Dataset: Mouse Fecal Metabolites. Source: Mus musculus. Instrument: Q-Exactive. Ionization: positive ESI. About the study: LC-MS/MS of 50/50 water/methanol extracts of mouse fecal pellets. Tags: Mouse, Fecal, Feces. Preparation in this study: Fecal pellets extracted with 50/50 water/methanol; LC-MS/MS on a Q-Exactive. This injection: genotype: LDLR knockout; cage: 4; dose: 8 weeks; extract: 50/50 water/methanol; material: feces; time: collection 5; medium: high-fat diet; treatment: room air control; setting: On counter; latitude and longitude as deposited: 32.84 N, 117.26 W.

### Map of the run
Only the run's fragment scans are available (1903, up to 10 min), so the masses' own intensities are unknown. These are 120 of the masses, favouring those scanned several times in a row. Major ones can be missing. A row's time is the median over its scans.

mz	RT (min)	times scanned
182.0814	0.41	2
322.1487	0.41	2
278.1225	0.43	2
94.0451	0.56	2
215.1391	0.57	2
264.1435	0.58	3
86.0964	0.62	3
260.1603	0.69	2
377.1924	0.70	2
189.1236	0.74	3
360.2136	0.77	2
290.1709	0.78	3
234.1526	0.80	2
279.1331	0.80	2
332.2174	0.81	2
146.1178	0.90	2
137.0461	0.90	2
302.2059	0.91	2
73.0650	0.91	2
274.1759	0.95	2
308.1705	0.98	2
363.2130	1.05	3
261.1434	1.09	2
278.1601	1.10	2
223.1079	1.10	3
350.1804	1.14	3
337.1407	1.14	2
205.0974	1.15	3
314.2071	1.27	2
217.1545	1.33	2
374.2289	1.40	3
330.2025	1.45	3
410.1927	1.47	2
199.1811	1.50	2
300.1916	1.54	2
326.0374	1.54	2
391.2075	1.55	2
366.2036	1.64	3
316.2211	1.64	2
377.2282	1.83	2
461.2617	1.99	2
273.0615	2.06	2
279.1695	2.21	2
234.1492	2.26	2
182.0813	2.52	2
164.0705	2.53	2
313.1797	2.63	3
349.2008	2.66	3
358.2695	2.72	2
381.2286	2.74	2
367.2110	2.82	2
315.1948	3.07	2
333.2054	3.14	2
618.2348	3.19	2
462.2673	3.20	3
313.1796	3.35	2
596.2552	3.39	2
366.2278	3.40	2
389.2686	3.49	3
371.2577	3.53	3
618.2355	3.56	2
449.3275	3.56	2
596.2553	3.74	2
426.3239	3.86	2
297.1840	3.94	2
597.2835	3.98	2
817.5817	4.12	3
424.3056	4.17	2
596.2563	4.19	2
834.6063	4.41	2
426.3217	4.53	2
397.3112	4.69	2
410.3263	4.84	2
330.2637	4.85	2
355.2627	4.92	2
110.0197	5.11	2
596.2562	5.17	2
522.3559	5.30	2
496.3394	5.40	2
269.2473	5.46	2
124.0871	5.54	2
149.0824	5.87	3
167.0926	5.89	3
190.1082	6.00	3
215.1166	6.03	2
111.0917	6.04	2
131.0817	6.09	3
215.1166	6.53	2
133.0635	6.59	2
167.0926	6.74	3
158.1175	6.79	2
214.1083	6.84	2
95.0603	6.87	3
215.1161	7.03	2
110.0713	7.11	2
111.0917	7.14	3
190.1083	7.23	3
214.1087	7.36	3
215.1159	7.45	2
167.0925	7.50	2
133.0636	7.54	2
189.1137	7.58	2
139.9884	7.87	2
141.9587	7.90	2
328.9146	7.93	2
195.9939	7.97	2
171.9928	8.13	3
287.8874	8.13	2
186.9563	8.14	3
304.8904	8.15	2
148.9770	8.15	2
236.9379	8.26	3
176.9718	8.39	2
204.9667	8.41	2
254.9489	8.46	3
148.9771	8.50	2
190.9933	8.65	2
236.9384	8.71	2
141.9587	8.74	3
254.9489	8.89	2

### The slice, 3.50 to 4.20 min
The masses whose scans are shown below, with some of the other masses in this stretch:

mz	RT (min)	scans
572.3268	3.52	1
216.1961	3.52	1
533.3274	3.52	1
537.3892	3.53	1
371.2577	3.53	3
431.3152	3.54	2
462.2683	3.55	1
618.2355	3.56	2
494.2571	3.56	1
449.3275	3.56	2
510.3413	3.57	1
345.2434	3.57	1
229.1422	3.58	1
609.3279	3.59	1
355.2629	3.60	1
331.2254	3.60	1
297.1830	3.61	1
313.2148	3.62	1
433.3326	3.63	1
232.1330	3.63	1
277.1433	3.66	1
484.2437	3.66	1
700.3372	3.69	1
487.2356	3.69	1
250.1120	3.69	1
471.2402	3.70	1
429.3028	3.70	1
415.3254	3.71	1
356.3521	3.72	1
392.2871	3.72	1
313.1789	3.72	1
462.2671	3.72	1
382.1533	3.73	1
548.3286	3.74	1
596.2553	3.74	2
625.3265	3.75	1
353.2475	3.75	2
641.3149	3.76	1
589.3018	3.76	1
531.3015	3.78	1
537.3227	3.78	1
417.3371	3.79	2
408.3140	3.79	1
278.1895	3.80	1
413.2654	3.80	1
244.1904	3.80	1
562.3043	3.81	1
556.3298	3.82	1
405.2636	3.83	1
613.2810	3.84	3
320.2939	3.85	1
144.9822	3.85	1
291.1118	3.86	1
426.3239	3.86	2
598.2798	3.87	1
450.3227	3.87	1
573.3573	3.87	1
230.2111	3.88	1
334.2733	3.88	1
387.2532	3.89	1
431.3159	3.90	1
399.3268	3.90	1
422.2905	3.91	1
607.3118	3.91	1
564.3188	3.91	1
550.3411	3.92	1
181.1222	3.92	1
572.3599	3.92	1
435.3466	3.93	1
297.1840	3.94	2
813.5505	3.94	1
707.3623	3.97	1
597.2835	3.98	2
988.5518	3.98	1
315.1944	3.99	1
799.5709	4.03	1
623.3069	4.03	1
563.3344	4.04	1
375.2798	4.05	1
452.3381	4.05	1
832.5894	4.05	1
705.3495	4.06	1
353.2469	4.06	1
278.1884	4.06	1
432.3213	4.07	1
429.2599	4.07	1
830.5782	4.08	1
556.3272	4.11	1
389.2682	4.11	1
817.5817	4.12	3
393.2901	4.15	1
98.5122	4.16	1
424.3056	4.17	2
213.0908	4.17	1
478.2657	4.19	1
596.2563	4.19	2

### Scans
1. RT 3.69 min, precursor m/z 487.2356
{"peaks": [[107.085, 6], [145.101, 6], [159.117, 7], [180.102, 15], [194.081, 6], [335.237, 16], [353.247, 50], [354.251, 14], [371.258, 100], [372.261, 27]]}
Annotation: Composition C24H39O8S+; not identified further. A better scan would help confirm this. Some main peaks are unassigned, so the spectrum may be mixed.

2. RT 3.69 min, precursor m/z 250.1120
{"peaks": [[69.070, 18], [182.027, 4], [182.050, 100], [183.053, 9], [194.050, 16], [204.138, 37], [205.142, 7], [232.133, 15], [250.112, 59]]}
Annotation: Tentatively N-(3-methylbut-2-enyl)-2-methylsulfanyl-7H-purin-6-amine, CSc1nc(NCC=C(C)C)c2[nH]cnc2n1 (C11H15N5S, [M+H]+). Estimated probability 0.69. Likely class: Imidazopyrimidines.
Peaks: 69.070 = C5H9+ | 182.050 = C6H8N5S+ | 194.050 = C7H8N5S+ | 250.112 = C11H16N5S+ precursor
Chance of each structure for C11H15N5S [M+H]+: N-(3-methylbut-2-enyl)-2-methylsulfanyl-7H-purin-6-amine, CSc1nc(NCC=C(C)C)c2[nH]cnc2n1 (69%) | other (31%)

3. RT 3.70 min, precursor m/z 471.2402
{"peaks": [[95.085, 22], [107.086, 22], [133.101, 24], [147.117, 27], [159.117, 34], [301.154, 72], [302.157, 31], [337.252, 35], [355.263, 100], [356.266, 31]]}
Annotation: Best ion formula, uncertain: C24H39O7S+. Estimated probability 0.74. Likely class: Steroids and steroid derivatives.
Peaks: 95.085 = C7H11+ | 107.086 = C8H11+ | 133.101 = C10H13+ | 147.117 = C11H15+ | 159.117 = C12H15+

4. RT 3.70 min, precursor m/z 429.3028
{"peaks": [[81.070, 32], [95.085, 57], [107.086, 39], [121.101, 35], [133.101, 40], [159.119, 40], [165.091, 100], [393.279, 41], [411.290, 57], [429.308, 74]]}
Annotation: By mass alone: 133.101 C10H13+, 121.101 C9H13+, 107.086 C8H11+, 95.085 C7H11+, 81.070 C6H9+.

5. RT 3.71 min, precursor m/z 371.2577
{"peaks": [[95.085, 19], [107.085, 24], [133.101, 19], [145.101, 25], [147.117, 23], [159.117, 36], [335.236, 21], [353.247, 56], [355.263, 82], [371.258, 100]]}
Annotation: Composition C24H35O3+; not identified further. Estimated probability 1.00.
Peaks: 95.085 = C7H11+ | 107.085 = C8H11+ | 133.101 = C10H13+ | 145.101 = C11H13+ | 147.117 = C11H15+ | 159.117 = C12H15+ | 335.236 = C24H31O+ | 353.247 = C24H33O2+ | 371.258 = C24H35O3+ precursor

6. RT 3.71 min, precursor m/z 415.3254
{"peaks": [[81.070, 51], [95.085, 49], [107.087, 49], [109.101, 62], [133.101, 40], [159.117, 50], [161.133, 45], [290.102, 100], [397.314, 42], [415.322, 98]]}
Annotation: Neutral losses: H2O to 397.314. By mass alone: 161.133 C12H17+, 159.117 C12H15+, 133.101 C10H13+, 109.101 C8H13+, 107.087 C8H11+, 95.085 C7H11+, 81.070 C6H9+.

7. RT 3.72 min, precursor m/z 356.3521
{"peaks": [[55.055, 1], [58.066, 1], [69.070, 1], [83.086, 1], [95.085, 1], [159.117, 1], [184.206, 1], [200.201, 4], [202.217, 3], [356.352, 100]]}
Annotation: Best ion formula, uncertain: C22H46NO2+. Estimated probability 0.71.
Peaks: 55.055 = C4H7+ | 58.066 = C3H8N+ | 69.070 = C5H9+ | 83.086 = C6H11+ | 95.085 = C7H11+ | 184.206 = C12H26N+ | 200.201 = C12H26NO+ | 202.217 = C12H28NO+ | 356.352 = C22H46NO2+ precursor

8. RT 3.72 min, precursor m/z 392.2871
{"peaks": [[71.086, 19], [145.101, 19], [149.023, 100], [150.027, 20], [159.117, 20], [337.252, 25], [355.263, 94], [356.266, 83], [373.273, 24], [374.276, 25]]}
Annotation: Composition C24H39O4+; not identified further. What was isolated is the M+1 isotope of that ion. Estimated probability 0.97.

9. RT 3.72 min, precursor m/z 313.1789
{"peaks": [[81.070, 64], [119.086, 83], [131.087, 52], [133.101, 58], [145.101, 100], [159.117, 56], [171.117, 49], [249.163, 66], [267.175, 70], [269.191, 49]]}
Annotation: Neutral losses: CO2 to 269.191, CH2O2 to 267.175, CH2O2 + H2O to 249.163. By mass alone: 171.117 C13H15+, 159.117 C12H15+, 145.101 C11H13+, 133.101 C10H13+, 119.086 C9H11+, 81.070 C6H9+.

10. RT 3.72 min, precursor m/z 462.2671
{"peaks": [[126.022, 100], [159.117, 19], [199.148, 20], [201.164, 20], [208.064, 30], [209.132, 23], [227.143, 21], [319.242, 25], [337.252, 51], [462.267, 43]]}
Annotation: Best ion formula, uncertain: C26H40NO4S+. Estimated probability 0.64.
Peaks: 126.022 = C2H8NO3S+ | 159.117 = C12H15+ | 199.148 = C15H19+ | 201.164 = C15H21+ | 208.064 = C7H14NO4S+ | 209.132 = C16H17+ | 227.143 = C16H19O+ | 319.242 = C24H31+ | 337.252 = C24H33O+ | 462.267 = C26H40NO4S+ precursor

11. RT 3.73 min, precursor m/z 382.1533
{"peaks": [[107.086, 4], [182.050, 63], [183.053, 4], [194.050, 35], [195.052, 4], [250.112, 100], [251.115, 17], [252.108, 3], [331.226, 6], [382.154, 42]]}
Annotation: Likely CSc1nc(NCC=C(C)C)c2ncn(C3OC(CO)C(O)C3O)c2n1 (C16H23N5O4S, [M+H]+). Estimated probability 0.73. Likely class: Purine nucleosides.
Peaks: 107.086 = C8H11+ | 250.112 = C11H16N5S+ from *n1cnc2c(NCC=C(C)C)nc(SC)nc21 | 382.154 = C16H24N5O4S+ precursor
Chance of each structure for C16H23N5O4S [M+H]+: CSc1nc(NCC=C(C)C)c2ncn(C3OC(CO)C(O)C3O)c2n1 (73%) | other (27%)

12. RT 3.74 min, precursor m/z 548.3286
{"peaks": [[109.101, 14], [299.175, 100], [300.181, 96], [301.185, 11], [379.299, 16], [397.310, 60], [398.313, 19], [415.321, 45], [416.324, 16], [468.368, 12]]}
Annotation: Composition C27H50NO8S+; not identified further. A better scan would help confirm this. Estimated probability 0.93.
Peaks: 109.101 = C8H13+ | 300.181 = C15H26NO5+ | 415.321 = C24H47O3S+ | 468.368 = C27H50NO5+

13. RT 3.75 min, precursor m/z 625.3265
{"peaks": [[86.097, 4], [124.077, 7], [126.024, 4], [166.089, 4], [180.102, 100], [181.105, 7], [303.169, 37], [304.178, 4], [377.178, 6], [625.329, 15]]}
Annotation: Likely formula C33H44N4O8 ([M+H]+, ion C33H45N4O8+). A better scan would help confirm this. Estimated probability 0.78.
Peaks: 86.097 = C5H12N+ | 180.102 = C10H14NO2+ | 303.169 = C17H23N2O3+ | 625.329 = C33H45N4O8+ precursor

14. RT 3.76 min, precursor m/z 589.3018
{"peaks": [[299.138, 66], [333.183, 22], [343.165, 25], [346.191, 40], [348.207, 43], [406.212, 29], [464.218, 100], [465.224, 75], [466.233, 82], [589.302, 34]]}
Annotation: Likely formula C33H40N4O6 ([M+H]+, ion C33H41N4O6+). Estimated probability 0.86. Likely class: Tetrapyrroles and derivatives.
Peaks: 299.138 = C17H19N2O3+ | 343.165 = C19H23N2O4+ | 346.191 = C22H24N3O+ | 348.207 = C22H26N3O+ | 406.212 = C24H28N3O3+ | 464.218 = C26H30N3O5+ | 465.224 = C28H33O6+ | 466.233 = C26H32N3O5+ | 589.302 = C33H41N4O6+ precursor
Chance of each structure for C33H40N4O6 [M+H]+: CC=C1C(=CC2=NC(=Cc3[nH]c(CC4NC(=O)C(CC)=C4C)c(C)c3CCC(=O)O)C(CCC(=O)O)=C2C)NC(=O)C1C (in silico) (13%) | other (87%)

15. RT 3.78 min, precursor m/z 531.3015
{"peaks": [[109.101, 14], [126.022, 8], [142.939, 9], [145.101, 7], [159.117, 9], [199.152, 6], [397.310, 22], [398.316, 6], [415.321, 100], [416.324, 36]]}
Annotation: Likely formula C27H46O8S ([M+H]+, ion C27H47O8S+).

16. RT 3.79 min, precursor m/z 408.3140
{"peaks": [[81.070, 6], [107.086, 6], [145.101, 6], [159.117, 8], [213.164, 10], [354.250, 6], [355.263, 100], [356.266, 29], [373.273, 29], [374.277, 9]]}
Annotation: [M+NH4]+ of C24H38O4; a weak lead is 7alpha-hydroxy-3-oxo-5beta-cholan-24-oate, CC(CCC(=O)O)C1CCC2C3C(O)CC4CC(=O)CCC4(C)C3CCC12C or something close to it. Estimated probability 0.68.
Peaks: 81.070 = C6H9+ | 107.086 = C8H11+ | 145.101 = C11H13+ | 159.117 = C12H15+ | 213.164 = C16H21+ | 355.263 = C24H35O2+ | 373.273 = C24H37O3+

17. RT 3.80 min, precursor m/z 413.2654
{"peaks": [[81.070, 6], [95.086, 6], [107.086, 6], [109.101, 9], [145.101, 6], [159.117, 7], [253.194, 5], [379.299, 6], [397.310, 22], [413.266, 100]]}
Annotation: Likely formula C24H38O4 ([M+Na]+, ion C24H38NaO4+). Estimated probability 0.85.
Peaks: 81.070 = C6H9+ | 95.086 = C7H11+ | 107.086 = C8H11+ | 109.101 = C8H13+ | 145.101 = C11H13+ | 159.117 = C12H15+ | 413.266 = C24H38NaO4+ precursor
Chance of each structure for C24H38O4 [M+Na]+: Apocholic acid, CC(CCC(=O)O)C1CCC2=C3CCC4CC(O)CCC4(C)C3CC(O)C21C (18%) | CC(CCC(=O)O)C1CCC2C3CC(=O)C4CC(O)CCC4(C)C3CCC12C (10%) | 3a,7k-chenodeoxy-cholic-acid, CC(CCC(=O)O)C1CCC2C3C(=O)CC4CC(O)CCC4(C)C3CCC12C (8%) | 3beta-Hydroxy-11-oxo-5beta-cholan-24-oic Acid, CC(CCC(=O)O)C1CCC2C3CCC4CC(O)CCC4(C)C3C(=O)CC12C (3%) | other (61%)

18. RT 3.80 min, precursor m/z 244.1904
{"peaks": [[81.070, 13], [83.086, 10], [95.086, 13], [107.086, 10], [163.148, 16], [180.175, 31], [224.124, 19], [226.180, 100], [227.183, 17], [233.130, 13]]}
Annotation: [M+H]+ of C13H25NO3; a weak lead is N-Undecanoylglycine, CCCCCCCCCCC(=O)NCC(=O)O or something close to it. Estimated probability 0.56.
Peaks: 81.070 = C6H9+ | 83.086 = C6H11+ | 95.086 = C7H11+ | 107.086 = C8H11+ | 163.148 = C12H19+ | 180.175 = C12H22N+ | 226.180 = C13H24NO2+
Chance of each structure for C13H25NO3 [M+H]+: N-Undecanoylglycine, CCCCCCCCCCC(=O)NCC(=O)O (45%) | other (55%)

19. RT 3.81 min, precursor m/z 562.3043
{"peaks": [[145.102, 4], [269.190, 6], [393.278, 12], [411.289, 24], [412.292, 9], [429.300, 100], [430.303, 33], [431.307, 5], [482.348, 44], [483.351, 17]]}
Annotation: Best ion formula, uncertain: C27H48NO9S+.

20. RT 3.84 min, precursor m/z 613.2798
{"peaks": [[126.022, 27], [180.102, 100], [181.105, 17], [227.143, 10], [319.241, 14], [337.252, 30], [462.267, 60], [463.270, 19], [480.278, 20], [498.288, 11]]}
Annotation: [M+NH4]+ of C26H45NO10S2; a weak lead is 3-Sulfocholyltaurine, CC(CCC(=O)NCCS(=O)(=O)O)C1CCC2C3C(O)CC4CC(OS(=O)(=O)O)CCC4(C)C3CC(O)C12C or something close to it. Estimated probability 0.52.
Peaks: 126.022 = C2H8NO3S+ | 180.102 = C10H14NO2+ | 227.143 = C16H19O+ | 462.267 = C22H40NO9+ | 498.288 = C23H48NO6S2+
Chance of each structure for C26H45NO10S2 [M+NH4]+: 3-Sulfocholyltaurine, CC(CCC(=O)NCCS(=O)(=O)O)C1CCC2C3C(O)CC4CC(OS(=O)(=O)O)CCC4(C)C3CC(O)C12C (27%) | CC(CCC(=O)NCCS(=O)(=O)O)C1CCC2C3C(OS(=O)(=O)O)CC4CC(O)CCC4(C)C3CC(O)C12C (14%) | CC(CCC(=O)NCCS(=O)(=O)O)C1CCC2C3C(O)CC4CC(O)CCC4(C)C3CC(OS(=O)(=O)O)C12C (in silico) (3%) | other (56%)

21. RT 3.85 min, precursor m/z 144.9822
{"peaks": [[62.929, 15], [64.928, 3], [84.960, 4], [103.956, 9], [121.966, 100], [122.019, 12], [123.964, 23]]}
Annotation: Likely inorganic or metal-containing ion. Estimated probability 0.80.

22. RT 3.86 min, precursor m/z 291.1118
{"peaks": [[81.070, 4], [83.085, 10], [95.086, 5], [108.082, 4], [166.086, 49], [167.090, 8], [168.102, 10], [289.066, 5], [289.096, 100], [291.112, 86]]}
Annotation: Ranked ion formulas (unconfirmed): C10H19N4O4S+ 0.12. By mass alone: 83.085 C6H11+.

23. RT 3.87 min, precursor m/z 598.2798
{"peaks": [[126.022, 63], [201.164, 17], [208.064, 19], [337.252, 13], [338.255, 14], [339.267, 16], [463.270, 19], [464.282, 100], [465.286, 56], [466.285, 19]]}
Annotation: Ranked ion formulas (unconfirmed): C29H45NO10P+ 0.09.

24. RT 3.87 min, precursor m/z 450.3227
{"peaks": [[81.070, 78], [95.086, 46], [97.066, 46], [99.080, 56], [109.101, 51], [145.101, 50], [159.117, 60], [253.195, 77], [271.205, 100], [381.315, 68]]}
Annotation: Composition C26H44NO5+; not identified further.

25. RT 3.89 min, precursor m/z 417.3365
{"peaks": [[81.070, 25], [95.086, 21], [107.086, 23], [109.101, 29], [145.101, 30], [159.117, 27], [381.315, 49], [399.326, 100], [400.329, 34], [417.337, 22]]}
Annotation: Likely formula C27H48O5 ([M+H-2H2O]+, ion C27H45O3+). Estimated probability 0.89. Likely class: Steroids and steroid derivatives.
Peaks: 81.070 = C6H9+ | 95.086 = C7H11+ | 107.086 = C8H11+ | 109.101 = C8H13+ | 145.101 = C11H13+ | 159.117 = C12H15+ | 381.315 = C27H41O+ | 399.326 = C27H43O2+ | 417.337 = C27H45O3+ precursor
Chance of each structure for C27H48O5 [M+H-2H2O]+: CC(CO)CC(O)CC(C)C1CCC2C3C(O)CC4CC(O)CCC4(C)C3CC(O)C12C (6%) | Latimerol, CC(CCCC(CO)CO)C1CCC2C3C(O)CC4CC(O)CCC4(C)C3CC(O)C12C (5%) | 5beta-Bufol, CC(CCCC(C)(O)CO)C1CCC2C3C(O)CC4CC(O)CCC4(C)C3CC(O)C12C (4%) | other (85%)

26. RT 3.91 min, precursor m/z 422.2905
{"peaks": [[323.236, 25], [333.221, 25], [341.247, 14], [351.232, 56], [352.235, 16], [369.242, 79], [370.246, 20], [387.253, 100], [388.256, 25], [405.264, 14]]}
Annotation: [M+NH4]+ of C24H36O5; a weak lead is 3a-7,12-diketo-cholanic-acid, CC(CCC(=O)O)C1CCC2C3C(=O)CC4CC(O)CCC4(C)C3CC(=O)C12C or something close to it. Estimated probability 0.66.
Peaks: 323.236 = C23H31O+ | 333.221 = C24H29O+ | 341.247 = C23H33O2+ | 351.232 = C24H31O2+ | 369.242 = C24H33O3+ | 387.253 = C24H35O4+ | 405.264 = C24H37O5+
Chance of each structure for C24H36O5 [M+NH4]+: 3a-7,12-diketo-cholanic-acid, CC(CCC(=O)O)C1CCC2C3C(=O)CC4CC(O)CCC4(C)C3CC(=O)C12C (34%) | 3alpha-Hydroxy-1,7-dioxo-5beta-cholan-24-oic Acid, CC(CCC(=O)O)C1CCC2C3C(=O)CC4CC(O)CC(=O)C4(C)C3CCC12C (5%) | CC(CCC(=O)O)C1CCC2C3CC(=O)C4CC(=O)CCC4(C)C3CC(O)C12C (3%) | other (58%)

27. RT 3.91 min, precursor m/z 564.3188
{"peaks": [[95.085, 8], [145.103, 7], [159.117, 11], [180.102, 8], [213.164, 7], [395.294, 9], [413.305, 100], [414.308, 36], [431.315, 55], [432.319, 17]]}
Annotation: Likely formula C27H46O9S ([M+NH4]+, ion C27H50NO9S+).

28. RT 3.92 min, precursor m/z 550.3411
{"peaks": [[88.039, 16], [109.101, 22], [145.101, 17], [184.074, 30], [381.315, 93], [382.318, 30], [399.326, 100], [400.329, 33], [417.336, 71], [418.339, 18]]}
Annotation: By mass alone: 145.101 C11H13+, 109.101 C8H13+, 88.039 C3H6NO2+.

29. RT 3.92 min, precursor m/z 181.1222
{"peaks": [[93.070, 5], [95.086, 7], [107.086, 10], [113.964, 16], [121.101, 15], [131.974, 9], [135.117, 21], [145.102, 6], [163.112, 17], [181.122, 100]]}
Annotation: Likely Dihydroactinidiolide, CC1(C)CCCC2(C)OC(=O)C=C12 (C11H16O2, [M+H]+). Estimated probability 0.80.
Peaks: 93.070 = C7H9+ | 95.086 = C7H11+ | 107.086 = C8H11+ | 121.101 = C9H13+ | 135.117 = C10H15+ | 145.102 = C11H13+ | 163.112 = C11H15O+ | 181.122 = C11H17O2+ precursor
Chance of each structure for C11H16O2 [M+H]+: Dihydroactinidiolide, CC1(C)CCCC2(C)OC(=O)C=C12 (80%) | other (20%)

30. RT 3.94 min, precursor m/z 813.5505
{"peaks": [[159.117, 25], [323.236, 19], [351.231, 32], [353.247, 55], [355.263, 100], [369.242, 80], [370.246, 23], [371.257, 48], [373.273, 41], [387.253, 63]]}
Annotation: Best ion formula, uncertain: C48H77O10+. Estimated probability 0.79.
Peaks: 159.117 = C12H15+ | 323.236 = C23H31O+ | 351.231 = C24H31O2+ | 353.247 = C24H33O2+ | 355.263 = C24H35O2+ | 369.242 = C24H33O3+ | 371.257 = C24H35O3+ | 373.273 = C24H37O3+ | 387.253 = C24H35O4+

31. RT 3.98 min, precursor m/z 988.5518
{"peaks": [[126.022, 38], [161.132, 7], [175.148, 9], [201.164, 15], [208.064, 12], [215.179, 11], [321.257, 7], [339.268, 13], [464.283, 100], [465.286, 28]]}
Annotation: By mass alone: 161.132 C12H17+.

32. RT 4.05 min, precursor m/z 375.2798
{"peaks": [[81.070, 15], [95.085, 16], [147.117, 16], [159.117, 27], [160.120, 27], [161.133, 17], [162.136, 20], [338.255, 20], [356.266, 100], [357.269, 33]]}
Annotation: By mass alone: 161.133 C12H17+, 159.117 C12H15+, 147.117 C11H15+, 95.085 C7H11+, 81.070 C6H9+.

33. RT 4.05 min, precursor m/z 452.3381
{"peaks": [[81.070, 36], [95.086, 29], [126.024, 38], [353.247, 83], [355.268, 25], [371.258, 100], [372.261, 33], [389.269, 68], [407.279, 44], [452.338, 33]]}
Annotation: Best ion formula, uncertain: C26H46NO5+. Estimated probability 0.78.
Peaks: 81.070 = C6H9+ | 95.086 = C7H11+ | 353.247 = C24H33O2+ | 371.258 = C24H35O3+ | 389.269 = C24H37O4+ | 407.279 = C24H39O5+ | 452.338 = C26H46NO5+ precursor

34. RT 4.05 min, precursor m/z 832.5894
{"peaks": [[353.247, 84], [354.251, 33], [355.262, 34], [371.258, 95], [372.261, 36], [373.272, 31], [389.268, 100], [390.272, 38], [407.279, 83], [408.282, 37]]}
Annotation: Unknown.

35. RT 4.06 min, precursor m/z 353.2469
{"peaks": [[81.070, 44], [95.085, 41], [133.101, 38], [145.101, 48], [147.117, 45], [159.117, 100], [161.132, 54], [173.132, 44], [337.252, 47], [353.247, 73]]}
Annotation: Composition C24H33O2+; not identified further. A better scan would help confirm this. Estimated probability 0.98.
Peaks: 81.070 = C6H9+ | 95.085 = C7H11+ | 133.101 = C10H13+ | 145.101 = C11H13+ | 147.117 = C11H15+ | 159.117 = C12H15+ | 161.132 = C12H17+ | 173.132 = C13H17+ | 353.247 = C24H33O2+ precursor

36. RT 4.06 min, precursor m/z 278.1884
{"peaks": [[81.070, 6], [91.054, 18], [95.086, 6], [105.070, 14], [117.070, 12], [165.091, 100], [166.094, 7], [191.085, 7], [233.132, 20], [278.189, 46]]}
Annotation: Composition C20H24N+; not identified further.

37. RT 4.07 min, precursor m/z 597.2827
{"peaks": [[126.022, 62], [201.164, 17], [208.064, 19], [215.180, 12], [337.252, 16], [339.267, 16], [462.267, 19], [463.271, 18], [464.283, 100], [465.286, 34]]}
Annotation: [M+NH4]+ of C26H45NO9S2; a weak lead is Taurochenodeoxycholic acid 3-sulfate, CC(CCC(=O)NCCS(=O)(=O)O)C1CCC2C3C(O)CC4CC(OS(=O)(=O)O)CCC4(C)C3CCC12C or something close to it. Estimated probability 0.58.
Peaks: 126.022 = C2H8NO3S+ | 201.164 = C15H21+ | 208.064 = C7H14NO4S+ | 215.180 = C16H23+ | 339.267 = C24H35O+ | 463.271 = C23H43O7S+
Chance of each structure for C26H45NO9S2 [M+NH4]+: Taurochenodeoxycholic acid 3-sulfate, CC(CCC(=O)NCCS(=O)(=O)O)C1CCC2C3C(O)CC4CC(OS(=O)(=O)O)CCC4(C)C3CCC12C (18%) | Taurochenodeoxycholic acid 7-sulfate, CC(CCC(=O)NCCS(=O)(=O)O)C1CCC2C3C(OS(=O)(=O)O)CC4CC(O)CCC4(C)C3CCC12C (4%) | other (78%)

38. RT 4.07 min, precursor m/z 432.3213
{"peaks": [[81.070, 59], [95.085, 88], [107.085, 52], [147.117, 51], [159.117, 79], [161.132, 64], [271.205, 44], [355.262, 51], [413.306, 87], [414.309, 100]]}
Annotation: Best ion formula, uncertain: C27H43O4+. What was isolated is the M+1 isotope of that ion. Estimated probability 0.68.

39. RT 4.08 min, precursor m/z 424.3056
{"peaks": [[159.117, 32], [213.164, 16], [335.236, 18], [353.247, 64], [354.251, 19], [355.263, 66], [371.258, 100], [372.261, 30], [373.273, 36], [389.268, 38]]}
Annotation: Likely 3-alpha-7-beta-12-keto, CC(CCC(=O)O)C1CCC2C3C(O)CC4CC(O)CCC4(C)C3CC(=O)C12C or a close isomer (C24H38O5, [M+NH4]+). Estimated probability 0.82.
Peaks: 159.117 = C12H15+ | 213.164 = C16H21+ | 335.236 = C24H31O+ | 353.247 = C24H33O2+ | 371.258 = C24H35O3+ | 389.268 = C24H37O4+
Chance of each structure for C24H38O5 [M+NH4]+: 3-alpha-7-beta-12-keto, CC(CCC(=O)O)C1CCC2C3C(O)CC4CC(O)CCC4(C)C3CC(=O)C12C (16%) | CC(CCC(=O)O)C1CCC2C3C(=O)C(O)C4CC(O)CCC4(C)C3CCC12C (10%) | 3alpha,9alpha-Dihydroxy-11-oxo-5beta-cholan-24-oic Acid, CC(CCC(=O)O)C1CCC2C3CCC4CC(O)CCC4(C)C3(O)C(=O)CC12C (9%) | CC(CCC(=O)O)C1CCC2C3OC(=O)CC4CC(O)CCC4(C)C3CCC12C (9%) | CC(CCC(=O)O)C1CCC2C3C(O)CC4CC(O)CCC4(C)C3C(=O)CC12C (7%) | other (49%)

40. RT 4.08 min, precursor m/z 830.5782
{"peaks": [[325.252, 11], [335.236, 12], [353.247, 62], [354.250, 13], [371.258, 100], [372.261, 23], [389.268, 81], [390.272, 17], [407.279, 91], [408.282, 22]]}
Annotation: Likely 3-alpha-7-beta-12-keto, CC(CCC(=O)O)C1CCC2C3C(O)CC4CC(O)CCC4(C)C3CC(=O)C12C or a close isomer (C24H38O5, [2M+NH4]+). Another ion of the same compound would help confirm this. Estimated probability 0.77.
Peaks: 325.252 = C23H33O+ | 335.236 = C24H31O+ | 353.247 = C24H33O2+ | 371.258 = C24H35O3+ | 389.268 = C24H37O4+ | 407.279 = C24H39O5+

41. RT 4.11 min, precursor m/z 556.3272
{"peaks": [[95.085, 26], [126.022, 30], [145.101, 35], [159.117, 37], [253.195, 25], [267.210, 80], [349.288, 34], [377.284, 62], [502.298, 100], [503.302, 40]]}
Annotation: Likely formula C29H49NO7S ([M+H]+, ion C29H50NO7S+). Estimated probability 0.86. Likely class: Steroids and steroid derivatives.
Peaks: 95.085 = C7H11+ | 126.022 = C2H8NO3S+ | 145.101 = C11H13+ | 159.117 = C12H15+ | 253.195 = C19H25+ | 267.210 = C20H27+ | 349.288 = C26H37+ | 377.284 = C27H37O+ | 502.298 = C29H44NO4S+

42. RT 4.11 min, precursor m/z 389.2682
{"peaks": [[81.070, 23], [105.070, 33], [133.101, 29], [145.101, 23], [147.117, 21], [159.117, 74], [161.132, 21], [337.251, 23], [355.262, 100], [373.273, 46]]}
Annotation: Elutes with scan 39, and the two masses fit one molecule, C24H38O5, as [M+NH4]+ there and [M+H-H2O]+ here. The ion is then C24H37O4+.
Peaks: 81.070 = C6H9+ | 105.070 = C8H9+ | 133.101 = C10H13+ | 145.101 = C11H13+ | 147.117 = C11H15+ | 159.117 = C12H15+ | 161.132 = C12H17+

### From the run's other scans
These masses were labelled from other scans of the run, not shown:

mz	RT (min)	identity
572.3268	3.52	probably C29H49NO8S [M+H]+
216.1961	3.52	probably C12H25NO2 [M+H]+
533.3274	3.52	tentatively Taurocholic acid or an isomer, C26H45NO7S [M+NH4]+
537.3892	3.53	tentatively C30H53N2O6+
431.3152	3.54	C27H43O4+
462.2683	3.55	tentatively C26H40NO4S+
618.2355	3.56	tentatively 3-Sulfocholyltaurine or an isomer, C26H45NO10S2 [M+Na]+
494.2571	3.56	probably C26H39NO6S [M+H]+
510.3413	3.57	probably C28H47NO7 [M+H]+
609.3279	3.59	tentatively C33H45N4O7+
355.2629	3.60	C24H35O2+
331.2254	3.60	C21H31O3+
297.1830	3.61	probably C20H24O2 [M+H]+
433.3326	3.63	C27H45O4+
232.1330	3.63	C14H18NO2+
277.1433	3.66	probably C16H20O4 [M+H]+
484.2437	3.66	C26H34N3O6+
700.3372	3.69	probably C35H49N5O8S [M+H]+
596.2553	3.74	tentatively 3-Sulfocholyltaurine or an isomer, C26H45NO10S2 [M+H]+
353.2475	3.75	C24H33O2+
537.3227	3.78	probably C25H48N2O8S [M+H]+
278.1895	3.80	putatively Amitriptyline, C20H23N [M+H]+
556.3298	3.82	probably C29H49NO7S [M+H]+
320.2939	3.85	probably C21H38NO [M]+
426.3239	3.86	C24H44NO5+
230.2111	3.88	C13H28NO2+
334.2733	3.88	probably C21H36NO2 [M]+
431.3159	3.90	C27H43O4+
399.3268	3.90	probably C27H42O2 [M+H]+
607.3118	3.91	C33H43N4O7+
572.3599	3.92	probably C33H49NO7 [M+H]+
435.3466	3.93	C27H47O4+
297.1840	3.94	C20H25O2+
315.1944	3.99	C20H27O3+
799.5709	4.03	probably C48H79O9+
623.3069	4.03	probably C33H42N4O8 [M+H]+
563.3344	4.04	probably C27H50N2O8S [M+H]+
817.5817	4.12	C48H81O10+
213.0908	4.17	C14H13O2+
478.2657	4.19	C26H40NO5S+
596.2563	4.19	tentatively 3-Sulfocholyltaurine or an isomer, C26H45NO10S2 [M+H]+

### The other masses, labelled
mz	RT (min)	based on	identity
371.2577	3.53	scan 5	C24H35O3+
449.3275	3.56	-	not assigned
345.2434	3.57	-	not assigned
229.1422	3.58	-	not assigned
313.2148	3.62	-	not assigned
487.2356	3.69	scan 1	probably C24H39O8S+ (the spectrum may be mixed)
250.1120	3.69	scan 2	tentatively N-(3-methylbut-2-enyl)-2-methylsulfanyl-7H-purin-6-amine, C11H15N5S [M+H]+
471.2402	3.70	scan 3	tentatively C24H39O7S+
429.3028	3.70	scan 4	not assigned
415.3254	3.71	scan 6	not assigned
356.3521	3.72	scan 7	tentatively C22H46NO2+
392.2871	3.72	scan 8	perhaps an isotope peak of C24H39O4+
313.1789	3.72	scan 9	not assigned
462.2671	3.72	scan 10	tentatively C26H40NO4S+
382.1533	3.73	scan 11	likely CSc1nc(NCC=C(C)C)c2ncn(C3OC(CO)C(O)C3O)c2n1, C16H23N5O4S [M+H]+
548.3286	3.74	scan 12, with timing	probably [M+NH4]+ of the molecule that gives 531.3015 (C27H46O8S)
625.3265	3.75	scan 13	probably C33H44N4O8 [M+H]+
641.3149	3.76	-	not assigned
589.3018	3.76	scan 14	probably C33H40N4O6 [M+H]+
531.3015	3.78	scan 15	probably C27H46O8S [M+H]+
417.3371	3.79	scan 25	probably C27H48O5 [M+H-2H2O]+
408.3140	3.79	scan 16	tentatively 7alpha-hydroxy-3-oxo-5beta-cholan-24-oate or an isomer, C24H38O4 [M+NH4]+
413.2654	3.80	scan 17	probably C24H38O4 [M+Na]+
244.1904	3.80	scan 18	tentatively N-Undecanoylglycine or an isomer, C13H25NO3 [M+H]+
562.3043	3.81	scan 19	tentatively C27H48NO9S+
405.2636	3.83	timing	probably [M+H]+ of the molecule that gives 422.2905 (tentatively 3a-7,12-diketo-cholanic-acid or an isomer)
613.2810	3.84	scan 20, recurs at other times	tentatively 3-Sulfocholyltaurine or an isomer, C26H45NO10S2 [M+NH4]+ (perhaps background, or a peak's tail)
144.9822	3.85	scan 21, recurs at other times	probably an inorganic or metal-containing ion (perhaps background, or a peak's tail)
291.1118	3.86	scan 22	not assigned
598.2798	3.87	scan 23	not assigned
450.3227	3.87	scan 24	probably C26H44NO5+
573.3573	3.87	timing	probably [M+NH4]+ of the molecule that gives 556.3298 (C29H49NO7S)
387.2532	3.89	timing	probably [M+H-H2O]+ of the molecule that gives 422.2905 (tentatively 3a-7,12-diketo-cholanic-acid or an isomer)
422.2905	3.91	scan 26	tentatively 3a-7,12-diketo-cholanic-acid or an isomer, C24H36O5 [M+NH4]+
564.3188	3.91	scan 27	probably C27H46O9S [M+NH4]+
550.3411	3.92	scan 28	not assigned
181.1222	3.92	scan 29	likely Dihydroactinidiolide, C11H16O2 [M+H]+
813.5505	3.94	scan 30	tentatively C48H77O10+
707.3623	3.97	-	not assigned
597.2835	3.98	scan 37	tentatively Taurochenodeoxycholic acid 3-sulfate or an isomer, C26H45NO9S2 [M+NH4]+
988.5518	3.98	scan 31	not assigned
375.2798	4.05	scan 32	not assigned
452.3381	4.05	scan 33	tentatively C26H46NO5+
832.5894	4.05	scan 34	not assigned
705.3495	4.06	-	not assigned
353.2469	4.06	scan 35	probably C24H33O2+
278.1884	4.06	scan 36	probably C20H24N+
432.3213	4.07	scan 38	perhaps an isotope peak of C27H43O4+
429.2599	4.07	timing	probably [M+Na]+ of the molecule that gives 830.5782 (likely 3-alpha-7-beta-12-keto or an isomer)
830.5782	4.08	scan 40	likely 3-alpha-7-beta-12-keto or an isomer, C24H38O5 [2M+NH4]+
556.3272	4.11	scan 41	probably C29H49NO7S [M+H]+
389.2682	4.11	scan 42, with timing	probably [M+H-H2O]+ of the molecule that gives 424.3056 (likely 3-alpha-7-beta-12-keto or an isomer)
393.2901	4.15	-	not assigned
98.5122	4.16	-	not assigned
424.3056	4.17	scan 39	likely 3-alpha-7-beta-12-keto or an isomer, C24H38O5 [M+NH4]+

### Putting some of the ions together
- At 3.78 min, 2 masses probably come from one molecule, C27H46O8S: 531.3015 [M+H]+ and 548.3286 [M+NH4]+.
- At 3.82 min, 2 masses probably come from one molecule, C29H49NO7S: 556.3298 [M+H]+ and 573.3573 [M+NH4]+.
- At 3.91 min, 3 masses probably come from one molecule, tentatively 3a-7,12-diketo-cholanic-acid or an isomer (C24H36O5): 422.2905 [M+NH4]+, 405.2636 [M+H]+ and 387.2532 [M+H-H2O]+.
- At 4.08 min, 2 masses probably come from one molecule, likely 3-alpha-7-beta-12-keto or an isomer (C24H38O5): 830.5782 [2M+NH4]+ and 429.2599 [M+Na]+.
- At 4.17 min, 2 masses probably come from one molecule, likely 3-alpha-7-beta-12-keto or an isomer (C24H38O5): 424.3056 [M+NH4]+ and 389.2682 [M+H-H2O]+.